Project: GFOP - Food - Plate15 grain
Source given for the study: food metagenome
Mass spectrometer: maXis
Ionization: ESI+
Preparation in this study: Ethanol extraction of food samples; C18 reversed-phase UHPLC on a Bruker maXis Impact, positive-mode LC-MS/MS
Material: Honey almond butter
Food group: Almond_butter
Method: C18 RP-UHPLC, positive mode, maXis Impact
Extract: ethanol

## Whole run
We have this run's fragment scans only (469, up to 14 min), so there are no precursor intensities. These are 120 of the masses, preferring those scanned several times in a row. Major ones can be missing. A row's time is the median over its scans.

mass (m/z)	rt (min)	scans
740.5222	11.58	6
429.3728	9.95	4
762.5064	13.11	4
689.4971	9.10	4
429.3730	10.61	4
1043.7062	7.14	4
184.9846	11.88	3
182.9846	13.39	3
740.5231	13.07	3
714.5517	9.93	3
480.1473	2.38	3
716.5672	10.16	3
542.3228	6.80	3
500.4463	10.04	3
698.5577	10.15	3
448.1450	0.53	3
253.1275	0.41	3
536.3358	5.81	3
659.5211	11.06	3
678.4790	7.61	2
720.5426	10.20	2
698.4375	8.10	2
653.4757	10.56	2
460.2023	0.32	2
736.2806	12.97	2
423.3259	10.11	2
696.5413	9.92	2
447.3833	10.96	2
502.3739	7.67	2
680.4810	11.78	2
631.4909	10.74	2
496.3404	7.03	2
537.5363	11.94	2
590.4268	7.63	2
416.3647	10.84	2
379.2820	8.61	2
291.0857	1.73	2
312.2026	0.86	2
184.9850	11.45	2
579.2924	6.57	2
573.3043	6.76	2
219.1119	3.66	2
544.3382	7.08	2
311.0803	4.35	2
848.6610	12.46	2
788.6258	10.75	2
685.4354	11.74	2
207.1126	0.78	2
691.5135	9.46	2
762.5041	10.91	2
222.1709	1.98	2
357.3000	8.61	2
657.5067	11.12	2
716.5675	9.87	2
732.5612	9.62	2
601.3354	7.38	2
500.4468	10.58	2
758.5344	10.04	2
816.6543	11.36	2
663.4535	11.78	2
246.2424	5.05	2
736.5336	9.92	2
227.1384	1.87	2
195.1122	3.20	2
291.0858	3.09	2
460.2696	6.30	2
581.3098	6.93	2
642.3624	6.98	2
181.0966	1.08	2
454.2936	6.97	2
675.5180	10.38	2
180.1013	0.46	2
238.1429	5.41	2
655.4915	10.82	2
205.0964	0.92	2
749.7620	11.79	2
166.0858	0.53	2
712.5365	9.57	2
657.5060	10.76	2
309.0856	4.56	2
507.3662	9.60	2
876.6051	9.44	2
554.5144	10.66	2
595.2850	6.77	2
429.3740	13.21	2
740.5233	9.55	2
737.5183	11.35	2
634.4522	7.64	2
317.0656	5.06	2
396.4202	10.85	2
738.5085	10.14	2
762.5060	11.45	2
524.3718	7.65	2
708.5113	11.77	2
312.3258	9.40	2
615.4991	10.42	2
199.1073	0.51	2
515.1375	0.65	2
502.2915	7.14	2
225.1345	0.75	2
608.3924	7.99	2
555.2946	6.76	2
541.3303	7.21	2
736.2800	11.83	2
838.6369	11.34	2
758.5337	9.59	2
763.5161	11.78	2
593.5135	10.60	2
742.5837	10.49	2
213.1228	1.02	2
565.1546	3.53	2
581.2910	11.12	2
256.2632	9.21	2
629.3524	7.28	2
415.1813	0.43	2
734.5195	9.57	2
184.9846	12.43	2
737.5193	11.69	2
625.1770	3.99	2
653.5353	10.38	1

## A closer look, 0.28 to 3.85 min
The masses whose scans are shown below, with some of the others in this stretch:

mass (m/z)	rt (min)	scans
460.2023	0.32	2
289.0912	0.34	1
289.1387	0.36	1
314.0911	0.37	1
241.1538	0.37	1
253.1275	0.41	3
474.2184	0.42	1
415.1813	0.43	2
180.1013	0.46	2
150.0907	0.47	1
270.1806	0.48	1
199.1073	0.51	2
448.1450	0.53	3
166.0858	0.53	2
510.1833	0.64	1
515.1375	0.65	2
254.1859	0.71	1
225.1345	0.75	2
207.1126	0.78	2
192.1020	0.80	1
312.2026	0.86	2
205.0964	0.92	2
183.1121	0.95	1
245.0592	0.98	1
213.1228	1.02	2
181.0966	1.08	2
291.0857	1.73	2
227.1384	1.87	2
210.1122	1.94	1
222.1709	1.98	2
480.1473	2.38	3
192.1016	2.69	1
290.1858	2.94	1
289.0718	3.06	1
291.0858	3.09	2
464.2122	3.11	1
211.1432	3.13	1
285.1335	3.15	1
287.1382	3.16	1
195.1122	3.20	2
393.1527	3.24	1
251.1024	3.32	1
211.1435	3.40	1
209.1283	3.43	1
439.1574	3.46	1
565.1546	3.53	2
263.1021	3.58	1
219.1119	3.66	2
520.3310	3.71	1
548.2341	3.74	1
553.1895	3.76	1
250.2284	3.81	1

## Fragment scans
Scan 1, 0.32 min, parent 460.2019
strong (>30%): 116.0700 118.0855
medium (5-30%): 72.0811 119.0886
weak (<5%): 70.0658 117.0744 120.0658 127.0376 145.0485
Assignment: Ranked ion formulas (unconfirmed): C17H34NO13+, score 0.63. Fragments with one fitting formula: 118.0855 C5H12NO2+, 116.0700 C5H10NO2+, 72.0811 C4H10N+.

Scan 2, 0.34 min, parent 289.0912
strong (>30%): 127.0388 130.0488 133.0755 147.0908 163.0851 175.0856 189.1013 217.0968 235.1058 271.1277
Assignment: Ion formula C12H17O8+; adduct and structure open. This scan alone may not settle the call. Some main peaks are unassigned, so the spectrum may be mixed.

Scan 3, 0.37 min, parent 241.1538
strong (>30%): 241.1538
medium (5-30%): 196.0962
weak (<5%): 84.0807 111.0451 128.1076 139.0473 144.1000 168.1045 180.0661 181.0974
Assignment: Ion formula C12H21N2O3+; adduct and structure open. This scan alone may not settle the call.

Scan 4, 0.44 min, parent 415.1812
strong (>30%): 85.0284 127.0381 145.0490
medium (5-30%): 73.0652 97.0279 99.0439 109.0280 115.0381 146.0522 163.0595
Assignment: Likely formula C16H30O12 ([M+H]+, ion C16H31O12+).
Assigned peaks:
m/z 163.0595 C6H11O5+
m/z 145.0490 C6H9O4+
m/z 127.0381 C6H7O3+
m/z 115.0381 C5H7O3+
m/z 109.0280 C6H5O2+
m/z 99.0439 C5H7O2+
m/z 97.0279 C5H5O2+
m/z 85.0284 C4H5O2+
m/z 73.0652 C4H9O+

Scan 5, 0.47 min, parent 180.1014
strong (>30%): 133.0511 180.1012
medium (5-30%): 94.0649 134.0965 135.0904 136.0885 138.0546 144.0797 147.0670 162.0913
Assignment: Likely formula C10H13NO2 ([M+H]+, ion C10H14NO2+).
Assigned peaks:
m/z 180.1012 C10H14NO2+ (precursor)
m/z 162.0913 C10H12NO+ loss of H2O
m/z 144.0797 C10H10N+ loss of 2 H2O
m/z 138.0546 C7H8NO2+ loss of C3H6
m/z 134.0965 C9H12N+ loss of CH2O2
m/z 94.0649 C6H8N+ loss of C4H6O2

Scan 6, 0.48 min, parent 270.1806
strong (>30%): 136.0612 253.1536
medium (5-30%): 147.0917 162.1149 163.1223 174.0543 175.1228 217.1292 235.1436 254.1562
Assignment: Precursor loses NH3 to 253.1536, H2O + NH3 to 235.1436.

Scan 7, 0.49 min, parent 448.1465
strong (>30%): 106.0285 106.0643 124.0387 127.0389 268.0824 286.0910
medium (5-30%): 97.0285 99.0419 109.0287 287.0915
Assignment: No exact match. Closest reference: a known compound, NC(=O)C(OC1OC(COC2OC(CO)C(O)C(O)C2O)C(O)C(O)C1O)c1ccccc1 ([M+H]+ 476.1763), shifted by -28.0313 (-C2H4). Formula C18H25NO12, [M+H]+. Treat the relationship as a lead only.
Assigned peaks:
m/z 286.0910 C12H16NO7+
m/z 127.0389 C6H7O3+
m/z 124.0387 C6H6NO2+
m/z 106.0643 C7H8N+
m/z 106.0285 C6H4NO+
m/z 97.0285 C5H5O2+

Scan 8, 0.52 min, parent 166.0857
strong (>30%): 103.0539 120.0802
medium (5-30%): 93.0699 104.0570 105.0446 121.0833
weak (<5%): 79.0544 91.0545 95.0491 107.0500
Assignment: Phenylalanine, C9H11NO2, [M+H]+, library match (level 2). SMILES NC(Cc1ccccc1)C(=O)O. (Organic acids and derivatives > Carboxylic acids and derivatives).
Assigned peaks:
m/z 120.0802 C8H10N+ phenylalanine immonium
m/z 103.0539 C8H7+ loss of CH5NO2
m/z 95.0491 C6H7O+ loss of C3H5NO
m/z 93.0699 C7H9+ (piece *Cc1ccccc1)
m/z 91.0545 C7H7+ benzyl/tropylium
m/z 79.0544 C6H7+ (piece *c1ccccc1)

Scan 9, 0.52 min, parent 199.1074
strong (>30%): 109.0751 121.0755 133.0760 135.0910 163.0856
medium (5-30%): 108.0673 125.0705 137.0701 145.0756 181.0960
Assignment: Likely formula C9H14N2O3 ([M+H]+, ion C9H15N2O3+). Class: Diazines.
Ranked candidates for C9H14N2O3 [M+H]+:
36% 2-Methyl-3-(2',3',4'-trihydroxybutyl)pyrazine, Cc1nccnc1CC(O)C(O)CO
17% 4-(6-methylpyrazin-2-yl)butane-1,2,3-triol, Cc1cncc(CC(O)C(O)CO)n1
47% other
Assigned peaks:
m/z 181.0960 C9H13N2O2+ loss of H2O
m/z 163.0856 C9H11N2O+ loss of 2 H2O
m/z 145.0756 C9H9N2+ loss of 3 H2O
m/z 137.0701 C7H9N2O+ loss of C2H6O2
m/z 135.0910 C8H11N2+ loss of CH2O2 + H2O
m/z 133.0760 C8H9N2+
m/z 125.0705 C6H9N2O+ loss of C3H6O2
m/z 121.0755 C7H9N2+ loss of C2H6O3
m/z 109.0751 C6H9N2+ loss of C3H6O3

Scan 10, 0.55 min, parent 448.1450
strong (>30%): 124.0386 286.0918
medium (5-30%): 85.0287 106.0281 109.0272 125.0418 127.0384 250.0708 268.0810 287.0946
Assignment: Likely formula C18H25NO12 ([M+H]+, ion C18H26NO12+).
Ranked candidates for C18H25NO12 [M+H]+:
16% O=C(OCC1OC(OC2(CO)OC(CO)C(O)C2O)C(O)C(O)C1O)c1cccnc1 (in silico)
5% O=C(OCC1OC(OC2OC(CO)C(O)C(O)C2O)C(O)C(O)C1O)c1cccnc1 (in silico)
79% other
Assigned peaks:
m/z 286.0918 C12H16NO7+
m/z 268.0810 C12H14NO6+
m/z 250.0708 C12H12NO5+
m/z 127.0384 C6H7O3+
m/z 124.0386 C6H6NO2+
m/z 109.0272 C6H5O2+
m/z 106.0281 C6H4NO+
m/z 85.0287 C4H5O2+

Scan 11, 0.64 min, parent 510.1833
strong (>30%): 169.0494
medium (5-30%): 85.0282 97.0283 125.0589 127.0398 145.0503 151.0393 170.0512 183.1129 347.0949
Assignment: [M+NH4]+ of C20H28O14; a weak lead is COc1cc(C(=O)OC2OC(CO)C(O)C(O)C2O)ccc1OC1OC(CO)C(O)C(O)C1O or something close to it.
Assigned peaks:
m/z 347.0949 C14H19O10+
m/z 169.0494 C8H9O4+
m/z 151.0393 C8H7O3+
m/z 145.0503 C6H9O4+
m/z 127.0398 C6H7O3+
m/z 125.0589 C7H9O2+
m/z 97.0283 C5H5O2+
m/z 85.0282 C4H5O2+

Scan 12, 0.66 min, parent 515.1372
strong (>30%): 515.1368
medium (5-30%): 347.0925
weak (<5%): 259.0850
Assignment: Elutes with scan 11, and the two masses fit one molecule, C20H28O14, as [M+NH4]+ there and [M+Na]+ here. So this ion is probably C20H28NaO14+.
Assigned peaks:
m/z 515.1368 C20H28NaO14+ (precursor)
m/z 347.0925 C12H20NaO10+

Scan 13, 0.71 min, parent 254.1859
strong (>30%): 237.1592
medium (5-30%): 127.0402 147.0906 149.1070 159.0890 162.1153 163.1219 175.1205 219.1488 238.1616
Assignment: Best ion formula, uncertain: C13H24N3O2+.
Assigned peaks:
m/z 237.1592 C13H21N2O2+ loss of NH3
m/z 219.1488 C13H19N2O+ loss of H2O + NH3
m/z 163.1219 C10H15N2+ loss of C3H9NO2
m/z 149.1070 C9H13N2+

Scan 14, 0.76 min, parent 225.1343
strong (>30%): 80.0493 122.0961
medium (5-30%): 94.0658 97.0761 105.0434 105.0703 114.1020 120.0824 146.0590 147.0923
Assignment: Likely formula C10H16N4O2 ([M+H]+, ion C10H17N4O2+).
Assigned peaks:
m/z 147.0923 C9H11N2+ loss of CH6N2O2
m/z 146.0590 C9H8NO+
m/z 122.0961 C8H12N+
m/z 114.1020 C5H12N3+
m/z 105.0703 C8H9+
m/z 105.0434 C6H5N2+
m/z 97.0761 C5H9N2+
m/z 94.0658 C6H8N+
m/z 80.0493 C5H6N+

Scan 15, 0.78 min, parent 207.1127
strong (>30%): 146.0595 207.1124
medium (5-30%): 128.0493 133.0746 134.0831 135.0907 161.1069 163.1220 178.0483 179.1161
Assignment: Ion formula C11H15N2O2+; adduct and structure open.
Assigned peaks:
m/z 207.1124 C11H15N2O2+ (precursor)
m/z 179.1161 C10H15N2O+ loss of CO
m/z 163.1220 C10H15N2+ loss of CO2
m/z 161.1069 C10H13N2+ loss of CH2O2
m/z 146.0595 C9H8NO+ loss of C2H7NO
m/z 135.0907 C8H11N2+ loss of C3H4O2
m/z 133.0746 C8H9N2+ loss of C3H6O2
m/z 128.0493 C9H6N+

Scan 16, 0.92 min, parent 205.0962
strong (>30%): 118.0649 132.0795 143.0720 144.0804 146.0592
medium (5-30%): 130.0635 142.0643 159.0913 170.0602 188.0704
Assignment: Putatively Tryptophan (C11H12N2O2, [M+H]+): NC(Cc1c[nH]c2ccccc12)C(=O)O. Belongs to Organoheterocyclic compounds > Indoles and derivatives.
Assigned peaks:
m/z 188.0704 C11H10NO2+ loss of NH3
m/z 170.0602 C11H8NO+ loss of H2O + NH3
m/z 159.0913 C10H11N2+ tryptophan immonium
m/z 146.0592 C9H8NO+ loss of C2H5NO
m/z 144.0804 C10H10N+ loss of CH3NO2
m/z 142.0643 C10H8N+ loss of CH5NO2
m/z 132.0795 C9H10N+ (piece *Cc1c[nH]c2ccccc12)
m/z 130.0635 C9H8N+ indolylmethyl (quinolinium)
m/z 118.0649 C8H8N+ (piece *c1c[nH]c2ccccc12)

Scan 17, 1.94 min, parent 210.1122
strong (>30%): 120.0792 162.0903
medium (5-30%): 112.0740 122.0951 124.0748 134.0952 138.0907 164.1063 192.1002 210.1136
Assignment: Ion formula C11H16NO3+; adduct and structure open.
Assigned peaks:
m/z 210.1136 C11H16NO3+ (precursor)
m/z 192.1002 C11H14NO2+ loss of H2O
m/z 164.1063 C10H14NO+ loss of CH2O2
m/z 162.0903 C10H12NO+ loss of CH4O2
m/z 138.0907 C8H12NO+ loss of C3H4O2
m/z 134.0952 C9H12N+ loss of C2H4O3
m/z 124.0748 C7H10NO+ loss of C4H6O2
m/z 122.0951 C8H12N+ loss of C3H4O3
m/z 120.0792 C8H10N+ loss of C3H6O3
m/z 112.0740 C6H10NO+ loss of C5H6O2

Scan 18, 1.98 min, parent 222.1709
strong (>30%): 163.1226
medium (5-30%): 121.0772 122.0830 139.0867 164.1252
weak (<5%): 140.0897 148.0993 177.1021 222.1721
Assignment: Likely formula C11H19N5 ([M+H]+, ion C11H20N5+). Class: Diazines.
Assigned peaks:
m/z 222.1721 C11H20N5+ (precursor)
m/z 163.1226 C10H15N2+ loss of CH5N3

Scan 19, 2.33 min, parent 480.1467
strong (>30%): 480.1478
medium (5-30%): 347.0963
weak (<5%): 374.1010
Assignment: Likely amygdalin, N#CC(OC1OC(COC2OC(CO)C(O)C(O)C2O)C(O)C(O)C1O)c1ccccc1 or a close isomer (C20H27NO11, [M+Na]+). Class: Organooxygen compounds. This scan alone may not settle the call.
Ranked candidates for C20H27NO11 [M+Na]+:
11% amygdalin, N#CC(OC1OC(COC2OC(CO)C(O)C(O)C2O)C(O)C(O)C1O)c1ccccc1
89% other

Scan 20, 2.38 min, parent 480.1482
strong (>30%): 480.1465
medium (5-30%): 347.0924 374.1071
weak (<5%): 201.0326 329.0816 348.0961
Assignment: C20H27NO11, seen as [M+Na]+. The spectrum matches amygdalin, N#CC(OC1OC(COC2OC(CO)C(O)C(O)C2O)C(O)C(O)C1O)c1ccccc1 (MSI level 2). A positional isomer or stereoisomer could give the same spectrum. Compound class: Organooxygen compounds.
Assigned peaks:
m/z 480.1465 C20H27NNaO11+ (precursor)
m/z 347.0924 C12H20NaO10+
m/z 329.0816 C12H18NaO9+

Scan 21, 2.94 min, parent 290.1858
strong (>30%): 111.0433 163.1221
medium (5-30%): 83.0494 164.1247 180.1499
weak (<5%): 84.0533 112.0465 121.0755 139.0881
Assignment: Ranked ion formulas (unconfirmed): C16H24N3O2+, score 0.87. Top candidate: [M+H]+ of C16H23N3O2. Under C16H24N3O2+: peaks explained: 180.1499 C10H18N3+, 163.1221 C10H15N2+, 111.0433 C6H7O2+, 83.0494 C5H7O+.

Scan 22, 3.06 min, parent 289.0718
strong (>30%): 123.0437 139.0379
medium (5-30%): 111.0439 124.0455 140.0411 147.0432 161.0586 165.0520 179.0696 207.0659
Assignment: Likely formula C15H12O6 ([M+H]+, ion C15H13O6+). Class: Flavonoids.
Ranked candidates:
18% O=C1C=CC(C2Oc3cc(O)cc(O)c3CC2O)=CC1=O as [M+H]+
5% Epigallocatechin, Oc1cc(O)c2c(c1)OC(c1cc(O)c(O)c(O)c1)C(O)C2 as [M+H-H2O]+
3% Oc1ccc2c(c1)OC1c3c(O)cc(O)cc3OC2C1O as [M+H]+
74% other
Assigned peaks:
m/z 207.0659 C11H11O4+ loss of C4H2O2
m/z 161.0586 C10H9O2+
m/z 147.0432 C9H7O2+
m/z 139.0379 C7H7O3+
m/z 123.0437 C7H7O2+
m/z 111.0439 C6H7O2+

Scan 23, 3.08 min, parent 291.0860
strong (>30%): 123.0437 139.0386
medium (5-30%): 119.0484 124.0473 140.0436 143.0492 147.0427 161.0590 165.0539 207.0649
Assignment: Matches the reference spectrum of epicatechin. Formula C15H14O6, ion [M+H]+, structure Oc1cc(O)c2c(c1)OC(c1ccc(O)c(O)c1)C(O)C2. Could also be 3`,4,4`,5,7-Pentahydroxyflavan (Oc1cc(O)c2c(c1)OC(c1ccc(O)c(O)c1)CC2O). Belongs to Phenylpropanoids and polyketides / Flavonoids.
Assigned peaks:
m/z 207.0649 C11H11O4+ loss of C4H4O2
m/z 165.0539 C9H9O3+
m/z 161.0590 C10H9O2+
m/z 147.0427 C9H7O2+
m/z 143.0492 C10H7O+
m/z 139.0386 C7H7O3+
m/z 123.0437 C7H7O2+
m/z 119.0484 C8H7O+

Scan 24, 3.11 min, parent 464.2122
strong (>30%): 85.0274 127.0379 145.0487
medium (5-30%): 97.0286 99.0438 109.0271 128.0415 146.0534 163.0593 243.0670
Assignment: Likely formula C20H30O11 ([M+NH4]+, ion C20H34NO11+). Class: Organooxygen compounds.
Ranked candidates for C20H30O11 [M+NH4]+:
13% OCC1OC(OCC2OC(OCCc3ccccc3)C(O)C(O)C2O)C(O)C(O)C1O
7% Phenethyl sophoroside, OCC1OC(OC2C(OCCc3ccccc3)OC(CO)C(O)C2O)C(O)C(O)C1O
80% other
Assigned peaks:
m/z 163.0593 C6H11O5+
m/z 145.0487 C6H9O4+
m/z 127.0379 C6H7O3+
m/z 109.0271 C6H5O2+
m/z 99.0438 C5H7O2+
m/z 97.0286 C5H5O2+
m/z 85.0274 C4H5O2+

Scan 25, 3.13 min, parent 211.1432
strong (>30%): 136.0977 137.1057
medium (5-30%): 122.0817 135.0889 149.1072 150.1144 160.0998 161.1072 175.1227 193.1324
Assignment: Likely formula C11H18N2O2 ([M+H]+, ion C11H19N2O2+). Class: Diazines.
Assigned peaks:
m/z 193.1324 C11H17N2O+ loss of H2O
m/z 175.1227 C11H15N2+ loss of 2 H2O
m/z 161.1072 C10H13N2+
m/z 149.1072 C9H13N2+ loss of C2H6O2
m/z 137.1057 C8H13N2+ loss of C3H6O2

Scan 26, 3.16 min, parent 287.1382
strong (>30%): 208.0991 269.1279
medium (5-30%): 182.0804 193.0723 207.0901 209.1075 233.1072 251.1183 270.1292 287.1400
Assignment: Likely formula C16H18N2O3 ([M+H]+, ion C16H19N2O3+). Class: Harmala alkaloids.
Ranked candidates for C16H18N2O3 [M+H]+:
7% 5-(9H-pyrido[3,4-b]indol-1-yl)pentane-1,2,5-triol, OCC(O)CCC(O)c1nccc2c1[nH]c1ccccc12 (in silico)
5% CC(C(O)CO)C(O)c1nccc2c1[nH]c1ccccc12 (in silico)
3% OCC(O)C(O)CCc1nccc2c1[nH]c1ccccc12 (in silico)
85% other
Assigned peaks:
m/z 287.1400 C16H19N2O3+ (precursor)
m/z 269.1279 C16H17N2O2+ loss of H2O
m/z 251.1183 C16H15N2O+ loss of 2 H2O
m/z 233.1072 C16H13N2+ loss of 3 H2O
m/z 209.1075 C14H13N2+ loss of C2H6O3
m/z 207.0901 C14H11N2+
m/z 182.0804 C9H12NO3+

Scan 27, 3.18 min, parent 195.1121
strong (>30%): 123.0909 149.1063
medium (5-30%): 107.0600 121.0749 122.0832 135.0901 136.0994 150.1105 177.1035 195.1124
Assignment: Likely formula C10H14N2O2 ([M+H]+, ion C10H15N2O2+). Class: Diazines.
Ranked candidates for C10H14N2O2 [M+H]+:
10% 4-(5,6-dimethylpyrazin-2-yl)butanoic acid, Cc1ncc(CCCC(=O)O)nc1C
7% Cc1cnc(C)c(CCCC(=O)O)n1 (in silico)
4% Cc1cnc(CCCC(=O)O)c(C)n1 (in silico)
79% other
Assigned peaks:
m/z 195.1124 C10H15N2O2+ (precursor)
m/z 149.1063 C9H13N2+ loss of CH2O2
m/z 135.0901 C8H11N2+ loss of C2H4O2
m/z 123.0909 C7H11N2+ loss of C3H4O2
m/z 121.0749 C7H9N2+ loss of C3H6O2
m/z 107.0600 C6H7N2+ loss of C4H8O2

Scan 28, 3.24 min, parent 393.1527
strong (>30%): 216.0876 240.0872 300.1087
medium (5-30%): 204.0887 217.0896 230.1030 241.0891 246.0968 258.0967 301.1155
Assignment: Tentatively COC(=O)NC(C(=O)OC)C(O)Cc1c(C)nc2n(C)c3nc[nH]c3c(=O)n12 (C16H20N6O6, [M+H]+). Class: Carboxylic acids and derivatives.
Ranked candidates for C16H20N6O6 [M+H]+:
66% COC(=O)NC(C(=O)OC)C(O)Cc1c(C)nc2n(C)c3nc[nH]c3c(=O)n12
3% COC(=O)NC(CC(O)c1c(C)nc2n(C)c3nc[nH]c3c(=O)n12)C(=O)OC (in silico)
31% other
Assigned peaks:
m/z 300.1087 C14H14N5O3+ loss of C2H7NO3

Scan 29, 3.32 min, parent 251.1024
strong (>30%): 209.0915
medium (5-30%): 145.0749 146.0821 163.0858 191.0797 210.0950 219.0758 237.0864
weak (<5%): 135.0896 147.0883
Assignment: Likely formula C12H14N2O4 ([M+H]+, ion C12H15N2O4+).
Ranked candidates for C12H14N2O4 [M+H]+:
17% COC(=O)c1cc(N2CCCC2C(=O)O)ccn1
13% COC(=O)c1ccc(N2CCCC2C(=O)O)cn1 (in silico)
70% other
Assigned peaks:
m/z 237.0864 C11H13N2O4+ loss of CH2
m/z 219.0758 C11H11N2O3+ loss of CH4O
m/z 209.0915 C10H13N2O3+ loss of C2H2O
m/z 191.0797 C10H11N2O2+ loss of C2H4O2
m/z 163.0858 C9H11N2O+ loss of C3H4O3
m/z 145.0749 C9H9N2+

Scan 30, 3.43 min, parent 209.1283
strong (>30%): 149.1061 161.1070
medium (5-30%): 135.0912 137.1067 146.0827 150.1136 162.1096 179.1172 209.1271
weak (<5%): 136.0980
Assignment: Ion formula C11H17N2O2+; adduct and structure open.
Assigned peaks:
m/z 209.1271 C11H17N2O2+ (precursor)
m/z 179.1172 C10H15N2O+ loss of CH2O
m/z 161.1070 C10H13N2+ loss of CH4O2
m/z 149.1061 C9H13N2+ loss of C2H4O2
m/z 137.1067 C8H13N2+ loss of C3H4O2
m/z 135.0912 C8H11N2+ loss of C3H6O2

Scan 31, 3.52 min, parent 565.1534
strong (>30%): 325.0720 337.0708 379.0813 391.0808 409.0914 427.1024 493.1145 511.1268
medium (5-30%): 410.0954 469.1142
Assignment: Ion formula C26H29O14+; adduct and structure open. Class: Flavonoids.
Assigned peaks:
m/z 493.1145 C26H21O10+
m/z 469.1142 C24H21O10+
m/z 427.1024 C22H19O9+
m/z 337.0708 C19H13O6+
m/z 325.0720 C18H13O6+

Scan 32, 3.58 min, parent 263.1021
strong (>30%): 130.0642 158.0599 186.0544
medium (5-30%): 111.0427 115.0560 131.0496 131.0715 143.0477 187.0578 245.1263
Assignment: Best ion formula, uncertain: C13H15N2O4+.
Assigned peaks:
m/z 186.0544 C11H8NO2+ loss of C2H7NO2
m/z 158.0599 C10H8NO+
m/z 143.0477 C10H7O+
m/z 131.0496 C9H7O+
m/z 130.0642 C9H8N+
m/z 111.0427 C6H7O2+

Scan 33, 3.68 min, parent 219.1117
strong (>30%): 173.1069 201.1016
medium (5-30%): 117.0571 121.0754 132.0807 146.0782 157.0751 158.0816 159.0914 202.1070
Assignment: Likely formula C12H14N2O2 ([M+H]+, ion C12H15N2O2+).
Ranked candidates for C12H14N2O2 [M+H]+:
6% [5-[(3,6-dimethylpyrazin-2-yl)methyl]furan-2-yl]methanol, Cc1cnc(C)c(Cc2ccc(CO)o2)n1
5% [5-[(3,5-dimethylpyrazin-2-yl)methyl]furan-2-yl]methanol, Cc1cnc(Cc2ccc(CO)o2)c(C)n1
89% other
Assigned peaks:
m/z 201.1016 C12H13N2O+ loss of H2O
m/z 173.1069 C11H13N2+ loss of CH2O2
m/z 159.0914 C10H11N2+ loss of C2H4O2
m/z 157.0751 C10H9N2+ loss of C2H6O2
m/z 132.0807 C9H10N+ loss of C3H5NO2
m/z 121.0754 C7H9N2+ loss of C5H6O2

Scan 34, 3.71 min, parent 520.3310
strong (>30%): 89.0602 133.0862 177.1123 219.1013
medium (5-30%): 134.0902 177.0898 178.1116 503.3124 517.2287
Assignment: C22H46O12, [M+NH4]+: undecaethylene glycol or an isomer (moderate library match). OCCOCCOCCOCCOCCOCCOCCOCCOCCOCCOCCO. Belongs to Organic oxygen compounds / Organooxygen compounds.
Assigned peaks:
m/z 177.1123 C8H17O4+
m/z 133.0862 C6H13O3+
m/z 89.0602 C4H9O2+

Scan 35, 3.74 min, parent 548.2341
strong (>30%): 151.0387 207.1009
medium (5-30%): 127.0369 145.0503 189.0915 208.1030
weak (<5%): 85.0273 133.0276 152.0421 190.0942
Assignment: Likely formula C24H34O13 ([M+NH4]+, ion C24H38NO13+).
Assigned peaks:
m/z 207.1009 C12H15O3+
m/z 189.0915 C12H13O2+
m/z 151.0387 C8H7O3+
m/z 145.0503 C6H9O4+
m/z 85.0273 C4H5O2+

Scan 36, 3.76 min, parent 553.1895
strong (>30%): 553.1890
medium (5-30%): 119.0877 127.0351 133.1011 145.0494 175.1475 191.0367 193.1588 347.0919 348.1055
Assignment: Appears at about the same time as scan 35, and the two masses fit one molecule, C24H34O13, as [M+NH4]+ there and [M+Na]+ here. The ion is then C24H34NaO13+.
Assigned peaks:
m/z 553.1890 C24H34NaO13+ (precursor)
m/z 347.0919 C12H20NaO10+
m/z 193.1588 C13H21O+
m/z 175.1475 C13H19+
m/z 145.0494 C6H9O4+
m/z 133.1011 C10H13+
m/z 127.0351 C4H8NaO3+

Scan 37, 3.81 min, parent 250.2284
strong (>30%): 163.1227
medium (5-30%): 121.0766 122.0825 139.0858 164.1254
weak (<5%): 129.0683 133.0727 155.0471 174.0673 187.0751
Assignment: Ranked ion formulas (unconfirmed): C15H28N3+, score 0.33.

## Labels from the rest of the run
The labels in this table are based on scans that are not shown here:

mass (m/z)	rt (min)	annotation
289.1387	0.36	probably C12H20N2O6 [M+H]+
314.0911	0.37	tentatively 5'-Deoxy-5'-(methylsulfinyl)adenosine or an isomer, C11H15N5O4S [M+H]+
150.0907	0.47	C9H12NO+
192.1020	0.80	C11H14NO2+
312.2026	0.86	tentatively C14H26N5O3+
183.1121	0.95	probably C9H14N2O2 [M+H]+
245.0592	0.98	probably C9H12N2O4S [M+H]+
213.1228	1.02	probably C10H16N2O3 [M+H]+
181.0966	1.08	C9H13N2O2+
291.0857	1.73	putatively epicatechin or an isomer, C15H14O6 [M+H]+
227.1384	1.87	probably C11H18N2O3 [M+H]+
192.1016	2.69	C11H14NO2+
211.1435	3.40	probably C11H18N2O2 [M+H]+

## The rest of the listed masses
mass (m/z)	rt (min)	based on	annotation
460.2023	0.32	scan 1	no label
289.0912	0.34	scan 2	probably C12H17O8+ (the spectrum may be mixed)
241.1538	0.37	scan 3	probably C12H21N2O3+
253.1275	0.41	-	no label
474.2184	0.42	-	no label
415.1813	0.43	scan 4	probably C16H30O12 [M+H]+
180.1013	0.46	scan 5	probably C10H13NO2 [M+H]+
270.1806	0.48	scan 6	no label
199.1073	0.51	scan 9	probably C9H14N2O3 [M+H]+
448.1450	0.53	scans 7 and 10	probably C18H25NO12 [M+H]+
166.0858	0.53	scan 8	putatively Phenylalanine, C9H11NO2 [M+H]+
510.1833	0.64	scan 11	tentatively COc1cc(C(=O)OC2OC(CO)C(O)C(O)C2O)ccc1OC1OC(CO)C(O)C(O)C1O or an isomer, C20H28O14 [M+NH4]+
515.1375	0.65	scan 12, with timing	probably [M+Na]+ of the molecule that gives 510.1833 (C20H28O14)
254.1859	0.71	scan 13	tentatively C13H24N3O2+
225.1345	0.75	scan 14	probably C10H16N4O2 [M+H]+
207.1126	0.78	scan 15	C11H15N2O2+
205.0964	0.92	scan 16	putatively Tryptophan, C11H12N2O2 [M+H]+
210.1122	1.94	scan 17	C11H16NO3+
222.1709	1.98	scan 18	probably C11H19N5 [M+H]+
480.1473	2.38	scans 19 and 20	likely amygdalin or an isomer, C20H27NO11 [M+Na]+
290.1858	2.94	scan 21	no label
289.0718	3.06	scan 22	probably C15H12O6 [M+H]+
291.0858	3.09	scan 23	putatively epicatechin or an isomer, C15H14O6 [M+H]+
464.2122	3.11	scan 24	probably C20H30O11 [M+NH4]+
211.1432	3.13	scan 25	probably C11H18N2O2 [M+H]+
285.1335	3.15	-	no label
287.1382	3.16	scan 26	probably C16H18N2O3 [M+H]+
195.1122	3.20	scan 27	probably C10H14N2O2 [M+H]+
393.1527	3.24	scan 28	tentatively COC(=O)NC(C(=O)OC)C(O)Cc1c(C)nc2n(C)c3nc[nH]c3c(=O)n12, C16H20N6O6 [M+H]+
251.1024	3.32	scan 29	probably C12H14N2O4 [M+H]+
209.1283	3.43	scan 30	C11H17N2O2+
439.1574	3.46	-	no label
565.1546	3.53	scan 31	C26H29O14+
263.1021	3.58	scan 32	tentatively C13H15N2O4+
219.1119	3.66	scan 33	probably C12H14N2O2 [M+H]+
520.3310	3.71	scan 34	tentatively undecaethylene glycol or an isomer, C22H46O12 [M+NH4]+, usually a lab contaminant
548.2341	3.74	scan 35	probably C24H34O13 [M+NH4]+
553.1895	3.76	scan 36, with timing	probably [M+Na]+ of the molecule that gives 548.2341 (C24H34O13)
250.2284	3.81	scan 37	no label

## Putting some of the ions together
- At 0.64 min, 2 masses probably come from one molecule, tentatively COc1cc(C(=O)OC2OC(CO)C(O)C(O)C2O)ccc1OC1OC(CO)C(O)C(O)C1O or an isomer (C20H28O14): 510.1833 [M+NH4]+ and 515.1375 [M+Na]+.
- At 3.74 min, 2 masses probably come from one molecule, C24H34O13: 548.2341 [M+NH4]+ and 553.1895 [M+Na]+.